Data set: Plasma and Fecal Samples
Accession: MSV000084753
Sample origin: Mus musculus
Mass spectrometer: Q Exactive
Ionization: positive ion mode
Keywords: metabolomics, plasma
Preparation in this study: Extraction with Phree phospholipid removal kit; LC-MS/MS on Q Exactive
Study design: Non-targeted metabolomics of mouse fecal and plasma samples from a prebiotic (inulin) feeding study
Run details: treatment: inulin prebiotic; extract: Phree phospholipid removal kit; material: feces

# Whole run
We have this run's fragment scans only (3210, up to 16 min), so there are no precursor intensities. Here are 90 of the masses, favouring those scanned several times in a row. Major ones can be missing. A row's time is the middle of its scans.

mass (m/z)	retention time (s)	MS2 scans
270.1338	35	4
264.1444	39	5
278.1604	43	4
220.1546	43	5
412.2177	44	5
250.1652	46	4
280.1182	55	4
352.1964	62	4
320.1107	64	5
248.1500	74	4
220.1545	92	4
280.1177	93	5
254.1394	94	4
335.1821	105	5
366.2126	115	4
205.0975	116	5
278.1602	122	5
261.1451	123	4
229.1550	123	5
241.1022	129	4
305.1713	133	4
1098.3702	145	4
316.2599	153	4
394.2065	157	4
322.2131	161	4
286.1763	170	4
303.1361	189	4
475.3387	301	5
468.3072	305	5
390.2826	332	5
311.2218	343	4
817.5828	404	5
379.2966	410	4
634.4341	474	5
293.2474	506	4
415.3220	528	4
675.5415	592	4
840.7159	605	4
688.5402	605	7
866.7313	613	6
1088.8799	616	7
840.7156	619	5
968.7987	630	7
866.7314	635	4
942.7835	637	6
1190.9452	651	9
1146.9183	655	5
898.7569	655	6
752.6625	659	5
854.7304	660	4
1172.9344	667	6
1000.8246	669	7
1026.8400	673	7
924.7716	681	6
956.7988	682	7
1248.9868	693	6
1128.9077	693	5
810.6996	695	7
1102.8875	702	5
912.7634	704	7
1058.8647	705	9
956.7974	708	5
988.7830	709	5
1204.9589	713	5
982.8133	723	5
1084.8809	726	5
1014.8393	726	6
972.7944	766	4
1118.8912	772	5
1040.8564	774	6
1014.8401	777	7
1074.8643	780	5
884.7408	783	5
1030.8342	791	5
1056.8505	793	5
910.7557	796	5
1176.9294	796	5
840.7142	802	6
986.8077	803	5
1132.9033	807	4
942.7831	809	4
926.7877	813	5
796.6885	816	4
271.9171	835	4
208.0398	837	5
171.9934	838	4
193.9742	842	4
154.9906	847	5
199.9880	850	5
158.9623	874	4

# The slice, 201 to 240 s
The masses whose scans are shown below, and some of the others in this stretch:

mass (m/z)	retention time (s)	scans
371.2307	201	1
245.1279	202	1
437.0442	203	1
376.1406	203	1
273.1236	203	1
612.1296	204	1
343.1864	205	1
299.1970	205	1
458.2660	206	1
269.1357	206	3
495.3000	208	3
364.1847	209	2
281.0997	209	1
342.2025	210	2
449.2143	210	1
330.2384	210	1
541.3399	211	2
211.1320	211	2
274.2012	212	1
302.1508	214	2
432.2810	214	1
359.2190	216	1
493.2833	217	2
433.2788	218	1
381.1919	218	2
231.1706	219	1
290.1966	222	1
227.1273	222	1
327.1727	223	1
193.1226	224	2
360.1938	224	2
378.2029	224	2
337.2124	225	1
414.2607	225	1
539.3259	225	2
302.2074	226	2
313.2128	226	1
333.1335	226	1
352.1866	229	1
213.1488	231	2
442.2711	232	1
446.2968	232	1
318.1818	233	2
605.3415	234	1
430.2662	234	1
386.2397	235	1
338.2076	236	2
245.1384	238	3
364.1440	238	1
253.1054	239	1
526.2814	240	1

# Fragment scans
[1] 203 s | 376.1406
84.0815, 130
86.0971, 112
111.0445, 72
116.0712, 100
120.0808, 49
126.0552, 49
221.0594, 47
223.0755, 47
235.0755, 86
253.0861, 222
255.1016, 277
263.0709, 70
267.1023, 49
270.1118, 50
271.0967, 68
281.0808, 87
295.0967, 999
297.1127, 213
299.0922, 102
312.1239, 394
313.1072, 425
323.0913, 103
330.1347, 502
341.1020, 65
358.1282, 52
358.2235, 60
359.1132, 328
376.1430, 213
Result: Tentative composition C19H22NO7+. Estimated probability 0.70.
Fragment ions: 376.1430 = precursor; 359.1132 = C19H19O7+ (NH3 lost); 358.1282 = C19H20NO6+ (H2O lost); 341.1020 = C19H17O6+ (H2O + NH3 lost); 330.1347 = C18H20NO5+ (CH2O2 lost); 323.0913 = C19H15O5+ (2 H2O + NH3 lost); 313.1072 = C18H17O5+ (CH5NO2 lost); 312.1239 = C18H18NO4+ (CH2O2 + H2O lost); 299.0922 = C17H15O5+ (C2H7NO2 lost); 297.1127 = C18H17O4+ (CH5NO3 lost); 295.0967 = C18H15O4+; 281.0808 = C17H13O4+; 271.0967 = C16H15O4+; 270.1118 = C16H16NO3+; 267.1023 = C17H15O3+; 263.0709 = C17H11O3+; 255.1016 = C16H15O3+; 253.0861 = C16H13O3+; 235.0755 = C16H11O2+; 223.0755 = C15H11O2+; 126.0552 = C6H8NO2+; 120.0808 = C8H10N+; 116.0712 = C5H10NO2+; 111.0445 = C6H7O2+; 86.0971 = C5H12N+; 84.0815 = C5H10N+

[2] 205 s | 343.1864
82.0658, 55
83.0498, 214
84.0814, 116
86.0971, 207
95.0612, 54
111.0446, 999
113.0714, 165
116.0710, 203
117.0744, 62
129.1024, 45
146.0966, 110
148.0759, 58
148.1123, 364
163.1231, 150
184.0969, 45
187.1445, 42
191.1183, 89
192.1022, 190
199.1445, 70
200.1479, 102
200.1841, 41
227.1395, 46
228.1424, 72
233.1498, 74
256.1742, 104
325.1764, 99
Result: Ion C16H27N2O6+, likely [M+H]+ of C16H26N2O6; structure open. Estimated probability 0.89. Class: Carboxylic acids and derivatives.
Fragment ions: 325.1764 = C16H25N2O5+ (H2O lost); 233.1498 = C10H21N2O4+; 227.1395 = C11H19N2O3+; 199.1445 = C10H19N2O2+; 192.1022 = C11H14NO2+; 191.1183 = C11H15N2O+; 187.1445 = C9H19N2O2+; 184.0969 = C9H14NO3+; 163.1231 = C10H15N2+; 148.1123 = C10H14N+; 148.0759 = C9H10NO+; 146.0966 = C10H12N+; 129.1024 = C6H13N2O+; 116.0710 = C5H10NO2+; 113.0714 = C5H9N2O+; 111.0446 = C6H7O2+; 95.0612 = C5H7N2+; 86.0971 = C5H12N+; 84.0814 = C5H10N+; 83.0498 = C5H7O+; 82.0658 = C5H8N+

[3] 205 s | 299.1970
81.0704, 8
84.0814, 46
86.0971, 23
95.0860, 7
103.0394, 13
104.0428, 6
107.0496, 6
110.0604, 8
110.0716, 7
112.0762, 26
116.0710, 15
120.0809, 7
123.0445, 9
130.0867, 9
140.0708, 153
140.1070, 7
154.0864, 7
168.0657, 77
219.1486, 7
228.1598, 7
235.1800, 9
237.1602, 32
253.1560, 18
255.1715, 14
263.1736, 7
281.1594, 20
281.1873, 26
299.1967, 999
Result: Ion formula C15H27N2O4+; adduct and structure open. Estimated probability 0.94.
Fragment ions: 299.1967 = precursor; 281.1873 = C15H25N2O3+ (H2O lost); 255.1715 = C13H23N2O3+ (C2H4O lost); 253.1560 = C13H21N2O3+ (C2H6O lost); 237.1602 = C13H21N2O2+ (C2H6O2 lost); 235.1800 = C14H23N2O+ (CH2O2 + H2O lost); 228.1598 = C12H22NO3+ (C3H5NO lost); 219.1486 = C13H19N2O+; 168.0657 = C8H10NO3+; 154.0864 = C8H12NO2+; 140.1070 = C8H14NO+; 140.0708 = C7H10NO2+; 130.0867 = C6H12NO2+; 123.0445 = C7H7O2+; 120.0809 = C8H10N+; 116.0710 = C5H10NO2+; 112.0762 = C6H10NO+; 110.0604 = C6H8NO+; 107.0496 = C7H7O+; 103.0394 = C4H7O3+; 95.0860 = C7H11+; 86.0971 = C5H12N+; 84.0814 = C5H10N+; 81.0704 = C6H9+

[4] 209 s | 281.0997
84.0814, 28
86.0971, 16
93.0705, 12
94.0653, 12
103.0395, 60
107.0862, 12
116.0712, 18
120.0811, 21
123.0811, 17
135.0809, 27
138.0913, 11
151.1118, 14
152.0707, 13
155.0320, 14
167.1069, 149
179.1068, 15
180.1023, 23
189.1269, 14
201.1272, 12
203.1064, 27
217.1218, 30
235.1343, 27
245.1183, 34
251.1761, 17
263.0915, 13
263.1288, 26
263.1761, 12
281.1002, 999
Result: Low-mass fragments fit 135.0809 C9H11O+, 123.0811 C8H11O+, 120.0811 C8H10N+, 116.0712 C5H10NO2+, 107.0862 C8H11+, 103.0395 C4H7O3+, 94.0653 C6H8N+, 93.0705 C7H9+, 86.0971 C5H12N+, 84.0814 C5H10N+. No confident formula. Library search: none.

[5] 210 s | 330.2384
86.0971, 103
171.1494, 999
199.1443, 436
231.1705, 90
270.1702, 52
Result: Ion C16H32N3O4+, likely [M+H]+ of C16H31N3O4; structure open. Estimated probability 0.99.
Ranked candidates for C16H31N3O4 [M+H]+: Val-Val-Ile, CCC(C)C(NC(=O)C(NC(=O)C(N)C(C)C)C(C)C)C(=O)O: 25%; Val-Val-Leu, CC(C)CC(NC(=O)C(NC(=O)C(N)C(C)C)C(C)C)C(=O)O: 16%; none of these: 59%
Fragment ions: 270.1702 = C14H24NO4+ (C2H8N2 lost); 231.1705 = C11H23N2O3+ (C5H9NO lost); 199.1443 = C10H19N2O2+; 171.1494 = C9H19N2O+; 86.0971 = C5H12N+

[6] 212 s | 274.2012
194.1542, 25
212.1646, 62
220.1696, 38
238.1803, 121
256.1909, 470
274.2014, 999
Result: Ion C14H28NO4+, likely [M+H]+ of C14H27NO4; structure open. Estimated probability 0.96.
Fragment ions: 274.2014 = precursor; 256.1909 = C14H26NO3+ (H2O lost); 238.1803 = C14H24NO2+ (2 H2O lost); 220.1696 = C14H22NO+ (3 H2O lost); 212.1646 = C12H22NO2+ (C2H6O2 lost); 194.1542 = C12H20NO+

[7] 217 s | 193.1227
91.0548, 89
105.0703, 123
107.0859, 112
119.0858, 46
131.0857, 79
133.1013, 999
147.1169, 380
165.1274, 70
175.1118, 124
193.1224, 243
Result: Ion formula C12H17O2+; adduct and structure open. Estimated probability 1.00.
Fragment ions: 193.1224 = precursor; 175.1118 = C12H15O+ (H2O lost); 165.1274 = C11H17O+ (CO lost); 147.1169 = C11H15+ (CH2O2 lost); 133.1013 = C10H13+ (C2H4O2 lost); 131.0857 = C10H11+ (C2H6O2 lost); 119.0858 = C9H11+ (C3H6O2 lost); 107.0859 = C8H11+ (C4H6O2 lost); 105.0703 = C8H9+ (C4H8O2 lost); 91.0548 = C7H7+

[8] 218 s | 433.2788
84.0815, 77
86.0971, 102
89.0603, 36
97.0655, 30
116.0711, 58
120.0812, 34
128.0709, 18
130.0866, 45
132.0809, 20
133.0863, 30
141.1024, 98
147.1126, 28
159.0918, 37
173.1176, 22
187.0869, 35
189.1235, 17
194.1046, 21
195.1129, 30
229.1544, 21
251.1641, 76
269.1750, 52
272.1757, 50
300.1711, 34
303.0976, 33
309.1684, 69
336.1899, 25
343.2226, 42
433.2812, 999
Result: Low-mass fragments fit 173.1176 C9H17O3+, 159.0918 C10H11N2+, 147.1126 C6H15N2O2+, 141.1024 C7H13N2O+, 133.0863 C6H13O3+, 132.0809 C9H10N+, 130.0866 C6H12NO2+, 128.0709 C6H10NO2+, 120.0812 C8H10N+, 116.0711 C5H10NO2+, 97.0655 C6H9O+, 89.0603 C4H9O2+, 86.0971 C5H12N+, 84.0815 C5H10N+. Ranked ion formulas (unconfirmed): C18H37N6O6+, score 0.11. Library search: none.

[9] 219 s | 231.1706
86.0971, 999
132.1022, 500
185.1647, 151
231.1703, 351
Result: Ion C11H23N2O3+, likely [M+H]+ of C11H22N2O3; structure open. Estimated probability 0.90. Class: Carboxylic acids and derivatives.
Ranked candidates for C11H22N2O3 [M+H]+: 4-methyl-2-(2-methylpropylcarbamoylamino)pentanoic acid, CC(C)CNC(=O)NC(CC(C)C)C(=O)O: 6%; 2-(3-isobutylureido)-3-methylpentanoic acid, CCC(C)C(NC(=O)NCC(C)C)C(=O)O: 4%; none of these: 90%
Fragment ions: 231.1703 = precursor; 185.1647 = C10H21N2O+ (CH2O2 lost); 132.1022 = C6H14NO2+ (C5H9NO lost); 86.0971 = C5H12N+

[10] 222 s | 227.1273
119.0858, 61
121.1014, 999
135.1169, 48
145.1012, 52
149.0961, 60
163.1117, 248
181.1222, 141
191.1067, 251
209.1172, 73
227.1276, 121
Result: Ion formula C12H19O4+; adduct and structure open. Estimated probability 1.00.
Fragment ions: 227.1276 = precursor; 209.1172 = C12H17O3+ (H2O lost); 191.1067 = C12H15O2+ (2 H2O lost); 181.1222 = C11H17O2+ (CH2O2 lost); 163.1117 = C11H15O+ (CH2O2 + H2O lost); 149.0961 = C10H13O+ (C2H6O3 lost); 145.1012 = C11H13+; 135.1169 = C10H15+ (C2H4O4 lost); 121.1014 = C9H13+; 119.0858 = C9H11+

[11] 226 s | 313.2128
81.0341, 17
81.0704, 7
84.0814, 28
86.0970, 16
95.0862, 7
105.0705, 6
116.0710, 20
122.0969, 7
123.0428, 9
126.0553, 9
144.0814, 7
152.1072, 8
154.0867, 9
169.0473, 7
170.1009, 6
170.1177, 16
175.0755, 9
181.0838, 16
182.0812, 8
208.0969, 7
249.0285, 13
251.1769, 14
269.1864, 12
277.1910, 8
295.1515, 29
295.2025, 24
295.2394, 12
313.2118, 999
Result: Ion formula C16H29N2O4+; adduct and structure open. A better scan would help confirm this. Estimated probability 0.96.
Fragment ions: 313.2118 = precursor; 295.2025 = C16H27N2O3+ (H2O lost); 277.1910 = C16H25N2O2+ (2 H2O lost); 269.1864 = C14H25N2O3+ (C2H4O lost); 251.1769 = C14H23N2O2+ (C2H6O2 lost); 182.0812 = C9H12NO3+; 170.1177 = C9H16NO2+; 154.0867 = C8H12NO2+; 152.1072 = C9H14NO+; 144.0814 = C10H10N+; 126.0553 = C6H8NO2+; 122.0969 = C8H12N+; 116.0710 = C5H10NO2+; 105.0705 = C8H9+; 95.0862 = C7H11+; 86.0970 = C5H12N+; 84.0814 = C5H10N+; 81.0704 = C6H9+; 81.0341 = C5H5O+

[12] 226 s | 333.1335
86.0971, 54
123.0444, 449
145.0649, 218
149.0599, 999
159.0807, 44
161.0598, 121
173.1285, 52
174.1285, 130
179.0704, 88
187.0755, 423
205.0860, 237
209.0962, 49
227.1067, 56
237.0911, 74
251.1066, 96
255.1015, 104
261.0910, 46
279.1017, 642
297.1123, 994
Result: Ion formula C18H21O6+; adduct and structure open. Estimated probability 1.00.
Fragment ions: 297.1123 = C18H17O4+ (2 H2O lost); 279.1017 = C18H15O3+ (3 H2O lost); 261.0910 = C18H13O2+; 255.1015 = C16H15O3+ (C2H6O3 lost); 251.1066 = C17H15O2+; 237.0911 = C16H13O2+; 227.1067 = C15H15O2+; 209.0962 = C15H13O+; 205.0860 = C12H13O3+; 187.0755 = C12H11O2+; 179.0704 = C10H11O3+; 161.0598 = C10H9O2+; 159.0807 = C11H11O+; 149.0599 = C9H9O2+; 145.0649 = C10H9O+; 123.0444 = C7H7O2+

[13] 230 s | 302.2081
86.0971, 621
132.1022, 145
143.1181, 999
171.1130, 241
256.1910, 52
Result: Ion C14H28N3O4+, likely [M+H]+ of C14H27N3O4; structure open. Estimated probability 0.97.
Ranked candidates for C14H27N3O4 [M+H]+: Gly-Ile-Ile, CCC(C)C(NC(=O)C(NC(=O)CN)C(C)CC)C(=O)O: 17%; Gly-Leu-Ile, CCC(C)C(NC(=O)C(CC(C)C)NC(=O)CN)C(=O)O: 5%; Gly-Ile-Leu, CCC(C)C(NC(=O)CN)C(=O)NC(CC(C)C)C(=O)O: 4%; none of these: 74%
Fragment ions: 171.1130 = C8H15N2O2+; 143.1181 = C7H15N2O+; 132.1022 = C6H14NO2+; 86.0971 = C5H12N+

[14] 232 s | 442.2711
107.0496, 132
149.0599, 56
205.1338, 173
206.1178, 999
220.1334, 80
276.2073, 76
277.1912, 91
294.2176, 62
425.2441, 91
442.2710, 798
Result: Ion C25H36N3O4+, likely [M+H]+ of C25H35N3O4; structure open. Estimated probability 0.95. Class: Phenols.
Ranked candidates for C25H35N3O4 [M+H]+: NCCCCN(CCCNC(=O)CCc1ccc(O)cc1)C(=O)CCc1ccc(O)cc1 (in silico): 16%; O=C(CCc1ccc(O)cc1)NCCCCNCCCNC(=O)CCc1ccc(O)cc1 (in silico): 6%; none of these: 78%
Fragment ions: 442.2710 = precursor; 425.2441 = C25H33N2O4+ (NH3 lost); 294.2176 = C16H28N3O2+; 277.1912 = C16H25N2O2+; 276.2073 = C16H26N3O+; 220.1334 = C13H18NO2+; 206.1178 = C12H16NO2+; 205.1338 = C12H17N2O+; 149.0599 = C9H9O2+; 107.0496 = C7H7O+

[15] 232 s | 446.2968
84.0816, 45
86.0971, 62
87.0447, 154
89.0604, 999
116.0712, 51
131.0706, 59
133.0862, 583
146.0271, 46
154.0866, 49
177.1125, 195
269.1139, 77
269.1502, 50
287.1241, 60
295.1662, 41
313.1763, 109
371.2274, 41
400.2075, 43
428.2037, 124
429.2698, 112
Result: Ion C19H44NO10+, likely [M+NH4]+ of C19H40O10; structure open. Estimated probability 0.94. Class: Organooxygen compounds.
Ranked candidates for C19H40O10 [M+NH4]+: CC(O)COCCOCCOCCOCCOCCOCCOCCOCCO: 27%; CC(CO)OCCOCCOCCOCCOCCOCCOCCOCCO (in silico): 9%; nonaethylene glycol monomethyl ether, COCCOCCOCCOCCOCCOCCOCCOCCOCCO: 7%; OCCCOCCOCCOCCOCCOCCOCCOCCOCCO (in silico): 4%; none of these: 53%
Fragment ions: 429.2698 = C19H41O10+ (NH3 lost); 371.2274 = C16H35O9+ (C3H9NO lost); 177.1125 = C8H17O4+; 154.0866 = C8H12NO2+; 133.0862 = C6H13O3+; 131.0706 = C6H11O3+; 89.0604 = C4H9O2+; 87.0447 = C4H7O2+

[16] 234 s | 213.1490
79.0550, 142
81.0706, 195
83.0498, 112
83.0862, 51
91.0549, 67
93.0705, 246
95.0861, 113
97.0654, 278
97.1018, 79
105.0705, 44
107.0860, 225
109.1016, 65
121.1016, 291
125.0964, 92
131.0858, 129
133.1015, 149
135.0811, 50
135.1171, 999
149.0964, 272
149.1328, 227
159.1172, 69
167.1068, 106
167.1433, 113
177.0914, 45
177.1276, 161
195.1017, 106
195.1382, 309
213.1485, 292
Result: Ion formula C12H21O3+; adduct and structure open. Estimated probability 1.00.
Fragment ions: 213.1485 = precursor; 195.1382 = C12H19O2+ (H2O lost); 177.1276 = C12H17O+ (2 H2O lost); 167.1433 = C11H19O+ (CH2O2 lost); 167.1068 = C10H15O2+ (C2H6O lost); 159.1172 = C12H15+ (3 H2O lost); 149.1328 = C11H17+ (CH2O2 + H2O lost); 149.0964 = C10H13O+; 135.1171 = C10H15+ (C2H6O3 lost); 135.0811 = C9H11O+; 133.1015 = C10H13+; 131.0858 = C10H11+; 125.0964 = C8H13O+ (C4H8O2 lost); 121.1016 = C9H13+ (C3H8O3 lost); 109.1016 = C8H13+; 107.0860 = C8H11+; 105.0705 = C8H9+; 97.1018 = C7H13+; 97.0654 = C6H9O+; 95.0861 = C7H11+; 93.0705 = C7H9+; 91.0549 = C7H7+; 83.0862 = C6H11+; 83.0498 = C5H7O+; 81.0706 = C6H9+; 79.0550 = C6H7+

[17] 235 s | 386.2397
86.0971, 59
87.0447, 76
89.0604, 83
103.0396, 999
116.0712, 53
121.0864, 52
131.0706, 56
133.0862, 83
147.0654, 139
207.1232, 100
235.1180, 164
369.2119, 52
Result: Ion C16H36NO9+, likely [M+NH4]+ of C16H32O9; structure open. Estimated probability 0.96. Class: Carboxylic acids and derivatives.
Fragment ions: 369.2119 = C16H33O9+ (NH3 lost); 207.1232 = C9H19O5+; 147.0654 = C6H11O4+; 133.0862 = C6H13O3+; 131.0706 = C6H11O3+; 121.0864 = C5H13O3+; 103.0396 = C4H7O3+; 89.0604 = C4H9O2+; 87.0447 = C4H7O2+

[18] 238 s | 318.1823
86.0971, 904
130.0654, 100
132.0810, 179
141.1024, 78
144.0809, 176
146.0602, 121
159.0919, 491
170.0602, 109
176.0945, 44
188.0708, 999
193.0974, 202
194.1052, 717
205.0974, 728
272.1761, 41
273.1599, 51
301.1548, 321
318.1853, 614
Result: Level 3: C17H23N3O3 | [M+H]+ | Leu-Trp or isomer | CC(C)CC(N)C(=O)NC(Cc1c[nH]c2ccccc12)C(=O)O Ambiguous: H-ile-trp-oh (CCC(C)C(N)C(=O)NC(Cc1c[nH]c2ccccc12)C(=O)O) fits too.
Fragment ions: 318.1853 = precursor; 301.1548 = C17H21N2O3+ (NH3 lost); 205.0974 = C11H13N2O2+; 188.0708 = C11H10NO2+; 170.0602 = C11H8NO+; 159.0919 = C10H11N2+; 146.0602 = C9H8NO+; 144.0809 = C10H10N+; 141.1024 = C7H13N2O+; 132.0810 = C9H10N+; 130.0654 = C9H8N+; 86.0971 = C5H12N+

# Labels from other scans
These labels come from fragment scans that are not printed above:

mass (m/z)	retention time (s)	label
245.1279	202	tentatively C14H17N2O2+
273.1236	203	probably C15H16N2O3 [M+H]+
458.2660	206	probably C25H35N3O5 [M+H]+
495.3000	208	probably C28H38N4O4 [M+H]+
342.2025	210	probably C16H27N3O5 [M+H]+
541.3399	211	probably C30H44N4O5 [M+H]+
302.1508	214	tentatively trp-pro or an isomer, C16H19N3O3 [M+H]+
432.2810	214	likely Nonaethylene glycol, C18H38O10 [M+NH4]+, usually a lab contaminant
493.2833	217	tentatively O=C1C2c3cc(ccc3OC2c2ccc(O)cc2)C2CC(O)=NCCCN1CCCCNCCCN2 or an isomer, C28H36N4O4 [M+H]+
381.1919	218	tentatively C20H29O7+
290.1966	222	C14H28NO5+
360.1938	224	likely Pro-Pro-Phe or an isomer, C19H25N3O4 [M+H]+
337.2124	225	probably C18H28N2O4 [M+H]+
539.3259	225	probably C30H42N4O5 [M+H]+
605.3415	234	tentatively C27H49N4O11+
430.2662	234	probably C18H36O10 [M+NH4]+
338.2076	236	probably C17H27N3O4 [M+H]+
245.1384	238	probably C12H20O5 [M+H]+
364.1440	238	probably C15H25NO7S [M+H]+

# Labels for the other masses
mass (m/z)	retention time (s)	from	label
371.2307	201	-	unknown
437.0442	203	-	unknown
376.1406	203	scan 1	tentatively C19H22NO7+
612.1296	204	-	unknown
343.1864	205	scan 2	probably C16H26N2O6 [M+H]+
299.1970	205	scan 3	C15H27N2O4+
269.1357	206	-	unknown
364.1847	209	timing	probably [M+Na]+ of the molecule that gives 342.2025 (C16H27N3O5)
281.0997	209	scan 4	unknown
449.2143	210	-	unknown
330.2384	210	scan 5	probably C16H31N3O4 [M+H]+
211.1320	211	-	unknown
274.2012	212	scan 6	probably C14H27NO4 [M+H]+
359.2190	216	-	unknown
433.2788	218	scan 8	unknown
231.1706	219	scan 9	probably C11H22N2O3 [M+H]+
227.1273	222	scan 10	C12H19O4+
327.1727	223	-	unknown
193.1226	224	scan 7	C12H17O2+
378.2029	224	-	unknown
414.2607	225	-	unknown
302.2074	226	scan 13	probably C14H27N3O4 [M+H]+
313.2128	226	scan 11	probably C16H29N2O4+
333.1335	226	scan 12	C18H21O6+
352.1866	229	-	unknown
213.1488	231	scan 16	C12H21O3+
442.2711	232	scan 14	probably C25H35N3O4 [M+H]+
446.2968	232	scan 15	probably C19H40O10 [M+NH4]+
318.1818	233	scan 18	tentatively Leu-Trp or an isomer, C17H23N3O3 [M+H]+
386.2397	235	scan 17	probably C16H32O9 [M+NH4]+
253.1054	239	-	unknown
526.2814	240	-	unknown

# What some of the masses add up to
- At 210 s, 2 masses probably come from one molecule, C16H27N3O5: 342.2025 [M+H]+ and 364.1847 [M+Na]+.